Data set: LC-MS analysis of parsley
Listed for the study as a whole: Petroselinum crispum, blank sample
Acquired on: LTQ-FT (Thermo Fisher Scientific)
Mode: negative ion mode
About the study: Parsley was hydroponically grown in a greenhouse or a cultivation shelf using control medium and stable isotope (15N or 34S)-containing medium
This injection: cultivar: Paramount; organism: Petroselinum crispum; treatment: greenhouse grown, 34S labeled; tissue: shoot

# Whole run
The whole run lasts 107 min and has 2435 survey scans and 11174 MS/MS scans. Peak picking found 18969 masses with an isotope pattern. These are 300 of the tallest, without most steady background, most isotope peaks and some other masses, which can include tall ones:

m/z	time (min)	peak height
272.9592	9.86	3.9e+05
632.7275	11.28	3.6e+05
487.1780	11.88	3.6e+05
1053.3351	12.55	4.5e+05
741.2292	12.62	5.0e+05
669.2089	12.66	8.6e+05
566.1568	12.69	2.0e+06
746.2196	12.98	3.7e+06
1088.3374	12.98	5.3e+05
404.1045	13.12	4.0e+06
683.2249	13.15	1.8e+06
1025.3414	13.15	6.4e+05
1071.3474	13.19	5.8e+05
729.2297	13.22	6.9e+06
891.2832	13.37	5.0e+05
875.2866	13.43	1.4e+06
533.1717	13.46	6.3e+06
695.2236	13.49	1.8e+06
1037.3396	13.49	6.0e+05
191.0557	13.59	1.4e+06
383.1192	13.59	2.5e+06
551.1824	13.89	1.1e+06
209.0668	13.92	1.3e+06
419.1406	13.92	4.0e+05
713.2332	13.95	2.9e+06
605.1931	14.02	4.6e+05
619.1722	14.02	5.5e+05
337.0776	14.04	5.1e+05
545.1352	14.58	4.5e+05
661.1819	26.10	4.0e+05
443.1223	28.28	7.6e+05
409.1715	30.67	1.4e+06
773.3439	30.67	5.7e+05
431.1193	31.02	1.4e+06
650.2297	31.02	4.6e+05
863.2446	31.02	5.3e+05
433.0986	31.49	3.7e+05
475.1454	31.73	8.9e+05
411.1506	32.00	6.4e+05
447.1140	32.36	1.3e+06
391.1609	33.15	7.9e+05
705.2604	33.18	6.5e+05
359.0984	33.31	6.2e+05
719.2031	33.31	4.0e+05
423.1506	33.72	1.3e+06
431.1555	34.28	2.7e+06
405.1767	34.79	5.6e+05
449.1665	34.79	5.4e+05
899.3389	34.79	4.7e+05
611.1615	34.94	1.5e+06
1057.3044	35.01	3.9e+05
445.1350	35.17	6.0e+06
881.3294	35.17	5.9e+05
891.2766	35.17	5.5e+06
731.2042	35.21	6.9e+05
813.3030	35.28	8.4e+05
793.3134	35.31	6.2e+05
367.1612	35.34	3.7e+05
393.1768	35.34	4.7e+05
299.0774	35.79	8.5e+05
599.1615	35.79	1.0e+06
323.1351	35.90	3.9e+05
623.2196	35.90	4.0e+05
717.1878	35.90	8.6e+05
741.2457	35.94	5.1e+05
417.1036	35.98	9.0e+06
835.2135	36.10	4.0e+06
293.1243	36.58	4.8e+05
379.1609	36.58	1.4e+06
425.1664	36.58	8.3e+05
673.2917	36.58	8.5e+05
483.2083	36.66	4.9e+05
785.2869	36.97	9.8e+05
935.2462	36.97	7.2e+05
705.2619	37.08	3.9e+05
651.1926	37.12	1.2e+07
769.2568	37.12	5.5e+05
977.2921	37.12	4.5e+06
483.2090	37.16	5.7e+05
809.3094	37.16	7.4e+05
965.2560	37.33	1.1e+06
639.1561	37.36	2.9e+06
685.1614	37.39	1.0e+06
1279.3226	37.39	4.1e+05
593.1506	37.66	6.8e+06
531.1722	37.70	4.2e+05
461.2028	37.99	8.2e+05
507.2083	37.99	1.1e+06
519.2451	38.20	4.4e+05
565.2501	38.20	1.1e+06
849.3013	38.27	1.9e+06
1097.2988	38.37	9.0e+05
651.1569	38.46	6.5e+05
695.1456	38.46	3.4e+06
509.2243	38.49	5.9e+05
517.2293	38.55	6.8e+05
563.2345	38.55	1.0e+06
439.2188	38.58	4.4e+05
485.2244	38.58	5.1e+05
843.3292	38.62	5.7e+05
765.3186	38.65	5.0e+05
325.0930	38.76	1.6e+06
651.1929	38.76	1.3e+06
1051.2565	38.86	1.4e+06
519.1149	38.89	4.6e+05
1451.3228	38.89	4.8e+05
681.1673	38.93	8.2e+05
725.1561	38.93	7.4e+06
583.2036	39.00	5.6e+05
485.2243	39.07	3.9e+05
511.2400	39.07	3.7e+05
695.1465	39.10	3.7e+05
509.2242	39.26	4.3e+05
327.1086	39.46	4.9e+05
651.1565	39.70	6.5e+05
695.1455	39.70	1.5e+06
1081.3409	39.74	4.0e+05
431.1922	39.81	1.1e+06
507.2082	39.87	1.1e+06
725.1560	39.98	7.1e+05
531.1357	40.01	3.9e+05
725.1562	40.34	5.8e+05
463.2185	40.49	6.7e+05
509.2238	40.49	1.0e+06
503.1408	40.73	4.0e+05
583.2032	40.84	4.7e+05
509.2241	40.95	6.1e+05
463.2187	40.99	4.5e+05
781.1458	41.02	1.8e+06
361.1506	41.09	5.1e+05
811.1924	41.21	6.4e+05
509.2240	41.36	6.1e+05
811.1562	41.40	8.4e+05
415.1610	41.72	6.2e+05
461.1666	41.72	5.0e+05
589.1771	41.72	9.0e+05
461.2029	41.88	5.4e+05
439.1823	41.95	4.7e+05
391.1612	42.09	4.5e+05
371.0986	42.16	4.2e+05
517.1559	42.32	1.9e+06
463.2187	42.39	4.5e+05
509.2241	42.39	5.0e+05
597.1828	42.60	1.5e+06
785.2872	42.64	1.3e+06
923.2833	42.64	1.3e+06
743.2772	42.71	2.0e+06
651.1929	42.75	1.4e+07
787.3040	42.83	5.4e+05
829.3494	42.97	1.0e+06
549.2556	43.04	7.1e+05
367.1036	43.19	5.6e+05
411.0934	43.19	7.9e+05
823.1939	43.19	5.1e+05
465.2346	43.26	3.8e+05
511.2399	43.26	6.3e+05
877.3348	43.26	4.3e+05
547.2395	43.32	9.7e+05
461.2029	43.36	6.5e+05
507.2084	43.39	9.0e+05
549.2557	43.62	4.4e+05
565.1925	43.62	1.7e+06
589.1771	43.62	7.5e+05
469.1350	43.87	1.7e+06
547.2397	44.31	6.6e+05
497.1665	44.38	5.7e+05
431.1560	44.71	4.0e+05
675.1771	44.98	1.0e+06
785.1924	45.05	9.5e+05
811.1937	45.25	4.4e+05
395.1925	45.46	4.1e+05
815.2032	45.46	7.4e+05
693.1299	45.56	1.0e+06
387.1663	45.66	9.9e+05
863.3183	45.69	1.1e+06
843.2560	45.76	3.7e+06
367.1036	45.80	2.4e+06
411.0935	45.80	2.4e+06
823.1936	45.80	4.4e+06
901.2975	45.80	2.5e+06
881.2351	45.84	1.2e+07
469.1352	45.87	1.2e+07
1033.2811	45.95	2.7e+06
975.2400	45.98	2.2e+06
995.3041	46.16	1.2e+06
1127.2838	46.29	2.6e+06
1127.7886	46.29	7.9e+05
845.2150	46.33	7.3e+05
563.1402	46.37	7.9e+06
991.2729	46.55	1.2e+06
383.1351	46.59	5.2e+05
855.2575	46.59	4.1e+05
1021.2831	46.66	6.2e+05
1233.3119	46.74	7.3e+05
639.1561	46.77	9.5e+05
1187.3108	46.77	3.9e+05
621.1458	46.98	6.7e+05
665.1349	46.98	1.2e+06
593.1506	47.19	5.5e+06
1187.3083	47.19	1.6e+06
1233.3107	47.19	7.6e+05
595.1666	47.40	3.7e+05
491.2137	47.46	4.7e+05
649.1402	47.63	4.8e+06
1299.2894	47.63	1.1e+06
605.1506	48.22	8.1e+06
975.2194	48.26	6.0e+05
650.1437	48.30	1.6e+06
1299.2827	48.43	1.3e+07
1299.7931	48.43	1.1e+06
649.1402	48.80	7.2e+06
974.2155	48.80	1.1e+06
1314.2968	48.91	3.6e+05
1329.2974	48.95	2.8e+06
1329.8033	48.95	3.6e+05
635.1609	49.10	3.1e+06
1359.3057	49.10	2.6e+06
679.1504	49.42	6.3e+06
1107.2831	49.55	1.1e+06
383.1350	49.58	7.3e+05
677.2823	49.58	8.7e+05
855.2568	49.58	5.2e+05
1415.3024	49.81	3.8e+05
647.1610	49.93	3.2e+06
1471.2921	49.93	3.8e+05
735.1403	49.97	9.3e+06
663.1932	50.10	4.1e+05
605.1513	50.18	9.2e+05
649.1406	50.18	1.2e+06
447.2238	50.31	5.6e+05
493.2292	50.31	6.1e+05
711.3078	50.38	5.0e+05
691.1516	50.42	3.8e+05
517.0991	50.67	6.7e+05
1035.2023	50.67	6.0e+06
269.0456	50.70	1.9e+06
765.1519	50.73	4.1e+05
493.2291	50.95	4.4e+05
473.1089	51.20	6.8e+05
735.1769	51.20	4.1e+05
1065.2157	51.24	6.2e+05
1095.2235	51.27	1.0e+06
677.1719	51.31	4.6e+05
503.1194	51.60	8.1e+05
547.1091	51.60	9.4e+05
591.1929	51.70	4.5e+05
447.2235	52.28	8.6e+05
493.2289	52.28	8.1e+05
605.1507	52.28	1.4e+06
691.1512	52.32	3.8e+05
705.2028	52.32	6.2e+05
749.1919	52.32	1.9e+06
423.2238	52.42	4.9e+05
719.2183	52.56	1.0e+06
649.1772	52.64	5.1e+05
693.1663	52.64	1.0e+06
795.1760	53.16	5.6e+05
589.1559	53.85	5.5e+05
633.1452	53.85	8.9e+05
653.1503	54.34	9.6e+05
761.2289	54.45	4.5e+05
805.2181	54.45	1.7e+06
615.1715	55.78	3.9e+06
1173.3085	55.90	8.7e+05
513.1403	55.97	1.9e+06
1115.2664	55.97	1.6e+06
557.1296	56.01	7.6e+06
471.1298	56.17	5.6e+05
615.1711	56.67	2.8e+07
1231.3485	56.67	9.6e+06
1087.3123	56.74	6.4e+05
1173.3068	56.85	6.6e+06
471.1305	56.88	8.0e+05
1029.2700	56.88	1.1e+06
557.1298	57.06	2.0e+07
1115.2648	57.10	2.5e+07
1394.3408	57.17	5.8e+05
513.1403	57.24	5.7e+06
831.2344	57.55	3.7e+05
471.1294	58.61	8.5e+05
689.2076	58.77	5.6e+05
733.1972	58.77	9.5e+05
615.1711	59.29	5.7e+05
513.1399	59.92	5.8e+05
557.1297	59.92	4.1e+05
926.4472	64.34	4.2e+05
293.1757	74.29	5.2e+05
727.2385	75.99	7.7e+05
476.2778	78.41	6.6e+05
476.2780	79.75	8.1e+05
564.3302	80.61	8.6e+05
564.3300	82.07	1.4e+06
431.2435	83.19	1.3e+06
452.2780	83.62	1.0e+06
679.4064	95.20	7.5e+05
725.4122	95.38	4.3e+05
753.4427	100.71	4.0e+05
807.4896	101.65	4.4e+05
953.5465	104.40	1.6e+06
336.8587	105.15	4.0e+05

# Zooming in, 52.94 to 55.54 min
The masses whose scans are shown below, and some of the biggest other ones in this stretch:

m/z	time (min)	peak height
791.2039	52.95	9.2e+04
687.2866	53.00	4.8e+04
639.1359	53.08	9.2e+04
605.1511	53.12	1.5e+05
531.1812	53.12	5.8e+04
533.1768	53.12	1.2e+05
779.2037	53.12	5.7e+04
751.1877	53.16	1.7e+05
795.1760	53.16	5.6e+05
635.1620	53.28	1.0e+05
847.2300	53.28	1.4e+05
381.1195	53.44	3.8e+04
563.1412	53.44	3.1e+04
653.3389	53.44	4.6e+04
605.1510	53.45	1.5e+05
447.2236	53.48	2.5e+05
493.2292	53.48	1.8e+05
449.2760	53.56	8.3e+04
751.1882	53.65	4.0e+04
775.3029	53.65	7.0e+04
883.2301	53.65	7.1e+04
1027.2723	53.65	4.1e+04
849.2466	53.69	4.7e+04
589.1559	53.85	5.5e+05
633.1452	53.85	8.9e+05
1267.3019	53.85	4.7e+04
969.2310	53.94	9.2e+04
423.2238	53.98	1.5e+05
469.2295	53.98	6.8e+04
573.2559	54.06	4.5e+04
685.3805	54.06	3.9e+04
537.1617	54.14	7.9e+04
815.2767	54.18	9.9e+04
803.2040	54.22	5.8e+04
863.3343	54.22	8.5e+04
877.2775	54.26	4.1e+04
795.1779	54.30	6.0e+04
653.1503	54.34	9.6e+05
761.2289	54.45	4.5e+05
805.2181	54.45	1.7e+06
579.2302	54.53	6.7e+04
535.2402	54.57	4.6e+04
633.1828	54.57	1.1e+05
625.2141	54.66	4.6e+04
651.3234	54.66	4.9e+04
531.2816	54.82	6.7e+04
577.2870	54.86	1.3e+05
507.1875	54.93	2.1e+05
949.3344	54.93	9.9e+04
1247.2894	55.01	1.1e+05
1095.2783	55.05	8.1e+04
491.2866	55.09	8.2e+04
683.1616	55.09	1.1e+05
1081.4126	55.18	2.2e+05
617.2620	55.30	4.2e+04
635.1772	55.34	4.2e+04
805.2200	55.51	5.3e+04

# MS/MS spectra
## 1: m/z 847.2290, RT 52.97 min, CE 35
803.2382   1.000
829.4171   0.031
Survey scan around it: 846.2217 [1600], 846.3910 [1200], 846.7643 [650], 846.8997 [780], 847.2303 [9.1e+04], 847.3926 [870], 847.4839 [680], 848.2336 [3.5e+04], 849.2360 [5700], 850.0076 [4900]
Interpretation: Best ion formula, uncertain: C39H43O21-.
Fragment ions:
- 803.2382: C38H43O19- (CO2 lost)

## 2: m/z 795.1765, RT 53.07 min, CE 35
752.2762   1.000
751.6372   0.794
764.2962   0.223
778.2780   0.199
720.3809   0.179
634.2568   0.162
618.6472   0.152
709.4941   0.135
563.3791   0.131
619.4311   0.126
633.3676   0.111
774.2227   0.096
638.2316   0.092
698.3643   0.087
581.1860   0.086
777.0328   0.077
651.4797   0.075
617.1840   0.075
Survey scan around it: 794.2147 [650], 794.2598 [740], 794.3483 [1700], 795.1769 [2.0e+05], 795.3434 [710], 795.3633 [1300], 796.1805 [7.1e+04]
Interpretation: Best ion formula, uncertain: C38H35O19-. This scan alone may not settle the call. Much of the strong signal is not assigned to this ion.

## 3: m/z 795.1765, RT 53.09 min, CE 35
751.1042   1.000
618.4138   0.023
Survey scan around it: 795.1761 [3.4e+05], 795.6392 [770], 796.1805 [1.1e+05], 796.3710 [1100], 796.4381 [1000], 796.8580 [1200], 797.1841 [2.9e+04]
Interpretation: Best ion formula, uncertain: C38H35O19-. This scan alone may not settle the call. Much of the strong signal is not assigned to this ion.

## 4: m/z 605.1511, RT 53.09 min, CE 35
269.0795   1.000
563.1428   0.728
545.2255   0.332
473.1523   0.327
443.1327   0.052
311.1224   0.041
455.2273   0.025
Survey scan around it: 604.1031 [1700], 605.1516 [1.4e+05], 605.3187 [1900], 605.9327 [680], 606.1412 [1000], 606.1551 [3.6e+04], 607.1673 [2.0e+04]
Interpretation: Best ion formula, uncertain: C28H29O15-.

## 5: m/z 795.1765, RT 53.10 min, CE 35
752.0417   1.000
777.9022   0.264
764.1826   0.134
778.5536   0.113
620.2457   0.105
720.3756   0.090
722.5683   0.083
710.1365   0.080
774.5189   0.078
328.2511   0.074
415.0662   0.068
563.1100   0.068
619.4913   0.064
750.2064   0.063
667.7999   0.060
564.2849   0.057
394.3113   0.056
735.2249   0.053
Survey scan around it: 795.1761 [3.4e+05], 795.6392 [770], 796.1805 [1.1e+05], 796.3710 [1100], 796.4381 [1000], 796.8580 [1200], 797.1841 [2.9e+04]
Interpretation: Best ion formula, uncertain: C38H35O19-. This scan alone may not settle the call. Much of the strong signal is not assigned to this ion.

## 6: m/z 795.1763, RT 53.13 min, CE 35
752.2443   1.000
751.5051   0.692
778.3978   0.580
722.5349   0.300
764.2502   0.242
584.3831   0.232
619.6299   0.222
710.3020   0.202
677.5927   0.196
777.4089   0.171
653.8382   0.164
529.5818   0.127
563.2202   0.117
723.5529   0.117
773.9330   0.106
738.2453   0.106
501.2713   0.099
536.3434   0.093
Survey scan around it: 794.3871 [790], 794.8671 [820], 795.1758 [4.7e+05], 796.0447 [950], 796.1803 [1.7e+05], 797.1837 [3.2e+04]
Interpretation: Best ion formula, uncertain: C38H35O19-. This scan alone may not settle the call. Much of the strong signal is not assigned to this ion.

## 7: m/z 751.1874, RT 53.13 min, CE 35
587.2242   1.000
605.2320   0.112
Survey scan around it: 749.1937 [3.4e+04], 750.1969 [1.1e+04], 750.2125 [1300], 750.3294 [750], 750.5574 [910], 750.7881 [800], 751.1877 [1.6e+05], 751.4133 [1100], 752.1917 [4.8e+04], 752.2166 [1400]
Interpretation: Ion formula C37H35O17-; adduct and structure open. This scan alone may not settle the call.

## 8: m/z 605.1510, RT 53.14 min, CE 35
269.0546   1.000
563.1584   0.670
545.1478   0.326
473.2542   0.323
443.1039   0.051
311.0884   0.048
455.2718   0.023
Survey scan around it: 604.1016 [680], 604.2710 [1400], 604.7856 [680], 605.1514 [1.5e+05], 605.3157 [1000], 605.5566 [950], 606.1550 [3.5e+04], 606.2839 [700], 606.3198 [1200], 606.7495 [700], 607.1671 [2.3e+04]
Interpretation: Best ion formula, uncertain: C28H29O15-. This scan alone may not settle the call. Much of the strong signal is not assigned to this ion.

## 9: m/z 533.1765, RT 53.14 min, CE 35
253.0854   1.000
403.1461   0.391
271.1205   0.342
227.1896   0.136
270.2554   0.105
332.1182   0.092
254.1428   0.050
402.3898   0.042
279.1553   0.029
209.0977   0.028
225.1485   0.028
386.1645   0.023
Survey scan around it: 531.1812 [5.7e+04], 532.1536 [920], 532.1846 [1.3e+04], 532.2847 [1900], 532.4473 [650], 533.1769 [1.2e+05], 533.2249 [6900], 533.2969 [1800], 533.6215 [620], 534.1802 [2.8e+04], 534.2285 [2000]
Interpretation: Ranked ion formulas (unconfirmed): C17H33N4O13S-, score 0.15. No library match.

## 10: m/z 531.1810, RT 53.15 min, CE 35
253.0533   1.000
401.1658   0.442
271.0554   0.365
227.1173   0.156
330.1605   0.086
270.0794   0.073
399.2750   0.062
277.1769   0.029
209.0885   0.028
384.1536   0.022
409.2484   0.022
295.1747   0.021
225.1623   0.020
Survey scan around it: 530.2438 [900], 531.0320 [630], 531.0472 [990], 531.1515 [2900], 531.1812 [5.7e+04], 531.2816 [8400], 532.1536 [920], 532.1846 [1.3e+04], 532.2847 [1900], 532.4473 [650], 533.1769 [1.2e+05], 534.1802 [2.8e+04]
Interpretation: Ranked ion formulas (unconfirmed): C26H31N2O8S-, score 0.15. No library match.

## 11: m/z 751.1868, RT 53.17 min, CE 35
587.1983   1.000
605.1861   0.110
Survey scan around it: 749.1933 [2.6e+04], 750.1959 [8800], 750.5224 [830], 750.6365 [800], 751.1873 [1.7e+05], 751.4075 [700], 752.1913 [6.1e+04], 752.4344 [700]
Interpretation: Ion formula C37H35O17-; adduct and structure open. This scan alone may not settle the call. Much of the strong signal is not assigned to this ion.

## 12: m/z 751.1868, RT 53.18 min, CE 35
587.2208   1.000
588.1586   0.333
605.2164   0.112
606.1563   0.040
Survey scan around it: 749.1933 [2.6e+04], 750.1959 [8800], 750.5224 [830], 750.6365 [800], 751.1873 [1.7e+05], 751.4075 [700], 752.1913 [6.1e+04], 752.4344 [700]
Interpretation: Ion formula C37H35O17-; adduct and structure open. This scan alone may not settle the call. Much of the strong signal is not assigned to this ion.

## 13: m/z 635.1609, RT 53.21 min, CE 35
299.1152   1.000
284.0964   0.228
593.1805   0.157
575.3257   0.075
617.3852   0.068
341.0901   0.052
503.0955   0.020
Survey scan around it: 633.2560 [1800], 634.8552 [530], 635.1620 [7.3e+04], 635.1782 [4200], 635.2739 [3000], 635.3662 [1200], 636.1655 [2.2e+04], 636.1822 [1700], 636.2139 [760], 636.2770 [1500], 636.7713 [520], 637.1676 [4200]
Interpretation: Best ion formula, uncertain: C29H31O16-. Another ion of the same compound would help confirm this.

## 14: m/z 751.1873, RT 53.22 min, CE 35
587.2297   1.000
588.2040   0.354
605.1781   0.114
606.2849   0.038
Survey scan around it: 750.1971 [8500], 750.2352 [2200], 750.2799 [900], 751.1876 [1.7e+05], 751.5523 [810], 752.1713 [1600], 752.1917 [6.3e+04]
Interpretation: Ion formula C37H35O17-; adduct and structure open. This scan alone may not settle the call.

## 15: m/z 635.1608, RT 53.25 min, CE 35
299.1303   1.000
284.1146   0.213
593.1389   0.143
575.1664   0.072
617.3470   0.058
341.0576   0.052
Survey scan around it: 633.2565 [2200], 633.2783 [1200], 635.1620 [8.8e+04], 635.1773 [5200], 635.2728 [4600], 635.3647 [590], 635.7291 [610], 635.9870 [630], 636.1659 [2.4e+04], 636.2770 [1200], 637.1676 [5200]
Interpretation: Best ion formula, uncertain: C29H31O16-. Another ion of the same compound would help confirm this.
Fragment ions:
- 299.1303: C18H19O4-

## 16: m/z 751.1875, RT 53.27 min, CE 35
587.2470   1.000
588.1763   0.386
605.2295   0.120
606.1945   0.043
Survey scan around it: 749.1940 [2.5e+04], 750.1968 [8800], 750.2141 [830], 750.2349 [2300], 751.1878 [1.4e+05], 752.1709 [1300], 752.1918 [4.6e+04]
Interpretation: Ion formula C37H35O17-; adduct and structure open. This scan alone may not settle the call. Much of the strong signal is not assigned to this ion.

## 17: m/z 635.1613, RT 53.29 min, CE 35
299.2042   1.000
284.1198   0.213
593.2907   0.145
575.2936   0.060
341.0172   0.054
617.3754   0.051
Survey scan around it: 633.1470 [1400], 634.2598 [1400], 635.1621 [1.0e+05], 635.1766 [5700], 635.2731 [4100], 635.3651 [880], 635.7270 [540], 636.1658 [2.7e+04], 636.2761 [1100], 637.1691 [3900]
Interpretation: Best ion formula, uncertain: C29H31O16-. Another ion of the same compound would help confirm this.

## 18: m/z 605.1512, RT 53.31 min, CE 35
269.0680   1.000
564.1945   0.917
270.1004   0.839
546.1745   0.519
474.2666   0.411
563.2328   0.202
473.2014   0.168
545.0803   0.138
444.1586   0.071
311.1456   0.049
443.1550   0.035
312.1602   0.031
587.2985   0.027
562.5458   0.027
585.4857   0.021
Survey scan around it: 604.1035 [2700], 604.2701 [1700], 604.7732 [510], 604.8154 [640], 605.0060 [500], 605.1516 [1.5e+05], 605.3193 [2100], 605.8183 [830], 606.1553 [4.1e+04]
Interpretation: Best ion formula, uncertain: C28H29O15-. Much of the strong signal is not assigned to this ion.

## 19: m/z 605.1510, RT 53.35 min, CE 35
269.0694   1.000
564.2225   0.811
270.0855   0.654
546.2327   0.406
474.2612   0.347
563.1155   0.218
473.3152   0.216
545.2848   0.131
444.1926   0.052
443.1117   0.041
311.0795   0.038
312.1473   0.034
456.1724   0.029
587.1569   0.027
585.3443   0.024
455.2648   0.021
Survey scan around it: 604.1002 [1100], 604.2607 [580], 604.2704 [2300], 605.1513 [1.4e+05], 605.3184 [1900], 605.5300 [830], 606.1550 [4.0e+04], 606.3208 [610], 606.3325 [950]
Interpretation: Best ion formula, uncertain: C28H29O15-. This scan alone may not settle the call. Much of the strong signal is not assigned to this ion.

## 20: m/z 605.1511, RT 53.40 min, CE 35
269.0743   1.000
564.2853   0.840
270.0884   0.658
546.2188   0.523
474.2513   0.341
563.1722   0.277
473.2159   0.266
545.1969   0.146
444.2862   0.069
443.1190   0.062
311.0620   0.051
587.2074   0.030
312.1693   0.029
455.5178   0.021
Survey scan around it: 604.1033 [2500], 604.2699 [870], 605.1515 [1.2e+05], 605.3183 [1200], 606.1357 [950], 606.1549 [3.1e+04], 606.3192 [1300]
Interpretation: Best ion formula, uncertain: C28H29O15-. This scan alone may not settle the call. Much of the strong signal is not assigned to this ion.

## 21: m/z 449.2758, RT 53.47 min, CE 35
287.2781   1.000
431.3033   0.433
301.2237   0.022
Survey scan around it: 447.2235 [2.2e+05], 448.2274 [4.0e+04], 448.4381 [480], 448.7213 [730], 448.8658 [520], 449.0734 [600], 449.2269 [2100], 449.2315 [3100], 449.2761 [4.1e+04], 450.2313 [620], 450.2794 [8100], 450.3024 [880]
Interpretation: Ion formula C22H41O9-; adduct and structure open. This scan alone may not settle the call.

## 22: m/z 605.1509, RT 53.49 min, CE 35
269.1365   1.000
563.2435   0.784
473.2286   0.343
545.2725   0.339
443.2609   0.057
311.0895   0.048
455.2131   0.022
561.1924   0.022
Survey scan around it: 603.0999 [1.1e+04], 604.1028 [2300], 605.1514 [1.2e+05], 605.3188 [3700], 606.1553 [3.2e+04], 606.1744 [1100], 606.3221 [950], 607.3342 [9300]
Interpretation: Best ion formula, uncertain: C28H29O15-. This scan alone may not settle the call. Much of the strong signal is not assigned to this ion.

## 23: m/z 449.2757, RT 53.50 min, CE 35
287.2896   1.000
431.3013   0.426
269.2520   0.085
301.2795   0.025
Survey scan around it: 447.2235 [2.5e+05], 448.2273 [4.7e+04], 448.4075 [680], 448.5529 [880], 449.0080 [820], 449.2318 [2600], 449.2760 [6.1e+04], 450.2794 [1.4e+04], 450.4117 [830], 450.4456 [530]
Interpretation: Ion formula C22H41O9-; adduct and structure open. This scan alone may not settle the call. Much of the strong signal is not assigned to this ion.

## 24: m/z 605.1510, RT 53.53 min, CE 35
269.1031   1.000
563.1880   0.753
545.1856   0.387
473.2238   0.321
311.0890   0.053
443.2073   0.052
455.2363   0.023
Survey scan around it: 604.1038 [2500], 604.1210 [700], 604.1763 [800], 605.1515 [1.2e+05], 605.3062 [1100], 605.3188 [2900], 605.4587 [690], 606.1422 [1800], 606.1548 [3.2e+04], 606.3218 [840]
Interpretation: Best ion formula, uncertain: C26H30NaO15-. Another ion of the same compound would help confirm this. Much of the strong signal is not assigned to this ion.

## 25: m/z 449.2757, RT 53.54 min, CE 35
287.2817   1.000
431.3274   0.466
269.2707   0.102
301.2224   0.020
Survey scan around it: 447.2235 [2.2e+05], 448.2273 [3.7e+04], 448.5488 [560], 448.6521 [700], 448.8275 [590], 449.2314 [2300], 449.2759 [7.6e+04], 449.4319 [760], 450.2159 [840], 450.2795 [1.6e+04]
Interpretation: Ion formula C22H41O9-; adduct and structure open. This scan alone may not settle the call.

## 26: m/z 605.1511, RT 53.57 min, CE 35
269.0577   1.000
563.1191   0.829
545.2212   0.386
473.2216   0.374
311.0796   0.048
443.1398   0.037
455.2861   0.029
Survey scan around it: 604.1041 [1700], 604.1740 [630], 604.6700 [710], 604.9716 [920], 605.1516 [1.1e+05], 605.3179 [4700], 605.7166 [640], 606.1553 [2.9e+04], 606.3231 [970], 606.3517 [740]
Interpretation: Best ion formula, uncertain: C26H30NaO15-. Another ion of the same compound would help confirm this. Much of the strong signal is not assigned to this ion.

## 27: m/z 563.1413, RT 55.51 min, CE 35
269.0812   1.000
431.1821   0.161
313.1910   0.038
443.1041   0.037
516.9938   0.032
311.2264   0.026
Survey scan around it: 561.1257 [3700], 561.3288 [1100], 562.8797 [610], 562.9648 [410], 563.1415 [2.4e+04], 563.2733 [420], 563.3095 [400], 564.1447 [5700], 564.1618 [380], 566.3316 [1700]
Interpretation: Best ion formula, uncertain: C26H27O14-. Another ion of the same compound would help confirm this.
Fragment ions:
- 269.0812: C16H13O4-

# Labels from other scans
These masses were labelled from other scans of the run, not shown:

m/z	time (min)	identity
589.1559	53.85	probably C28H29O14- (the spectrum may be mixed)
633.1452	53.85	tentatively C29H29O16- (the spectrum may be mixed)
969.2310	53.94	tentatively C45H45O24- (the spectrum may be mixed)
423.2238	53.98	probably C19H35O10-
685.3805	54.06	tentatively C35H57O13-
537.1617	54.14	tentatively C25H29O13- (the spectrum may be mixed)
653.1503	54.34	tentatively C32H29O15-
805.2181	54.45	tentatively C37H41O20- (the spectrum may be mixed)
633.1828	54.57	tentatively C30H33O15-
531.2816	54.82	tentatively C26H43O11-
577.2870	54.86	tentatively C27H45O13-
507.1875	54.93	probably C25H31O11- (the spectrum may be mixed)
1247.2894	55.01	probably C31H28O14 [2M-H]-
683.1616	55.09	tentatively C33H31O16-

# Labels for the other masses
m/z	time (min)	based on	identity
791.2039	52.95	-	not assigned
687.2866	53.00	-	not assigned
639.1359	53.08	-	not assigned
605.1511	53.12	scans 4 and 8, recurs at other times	tentatively C28H29O15- (perhaps background, or a peak's tail)
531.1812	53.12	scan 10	not assigned
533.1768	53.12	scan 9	not assigned
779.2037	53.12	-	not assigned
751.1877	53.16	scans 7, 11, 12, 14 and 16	probably C37H35O17-
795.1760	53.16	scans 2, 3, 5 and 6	tentatively C38H35O19- (the spectrum may be mixed)
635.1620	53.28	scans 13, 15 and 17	tentatively C29H31O16-
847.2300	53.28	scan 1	tentatively C39H43O21-
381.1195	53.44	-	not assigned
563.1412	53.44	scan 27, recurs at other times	tentatively C26H27O14- (perhaps background, or a peak's tail)
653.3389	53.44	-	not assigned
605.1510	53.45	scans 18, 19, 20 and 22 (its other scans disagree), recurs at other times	tentatively C28H29O15- (the spectrum may be mixed) (perhaps background, or a peak's tail)
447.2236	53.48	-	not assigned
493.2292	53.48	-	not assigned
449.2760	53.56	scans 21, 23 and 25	probably C22H41O9-
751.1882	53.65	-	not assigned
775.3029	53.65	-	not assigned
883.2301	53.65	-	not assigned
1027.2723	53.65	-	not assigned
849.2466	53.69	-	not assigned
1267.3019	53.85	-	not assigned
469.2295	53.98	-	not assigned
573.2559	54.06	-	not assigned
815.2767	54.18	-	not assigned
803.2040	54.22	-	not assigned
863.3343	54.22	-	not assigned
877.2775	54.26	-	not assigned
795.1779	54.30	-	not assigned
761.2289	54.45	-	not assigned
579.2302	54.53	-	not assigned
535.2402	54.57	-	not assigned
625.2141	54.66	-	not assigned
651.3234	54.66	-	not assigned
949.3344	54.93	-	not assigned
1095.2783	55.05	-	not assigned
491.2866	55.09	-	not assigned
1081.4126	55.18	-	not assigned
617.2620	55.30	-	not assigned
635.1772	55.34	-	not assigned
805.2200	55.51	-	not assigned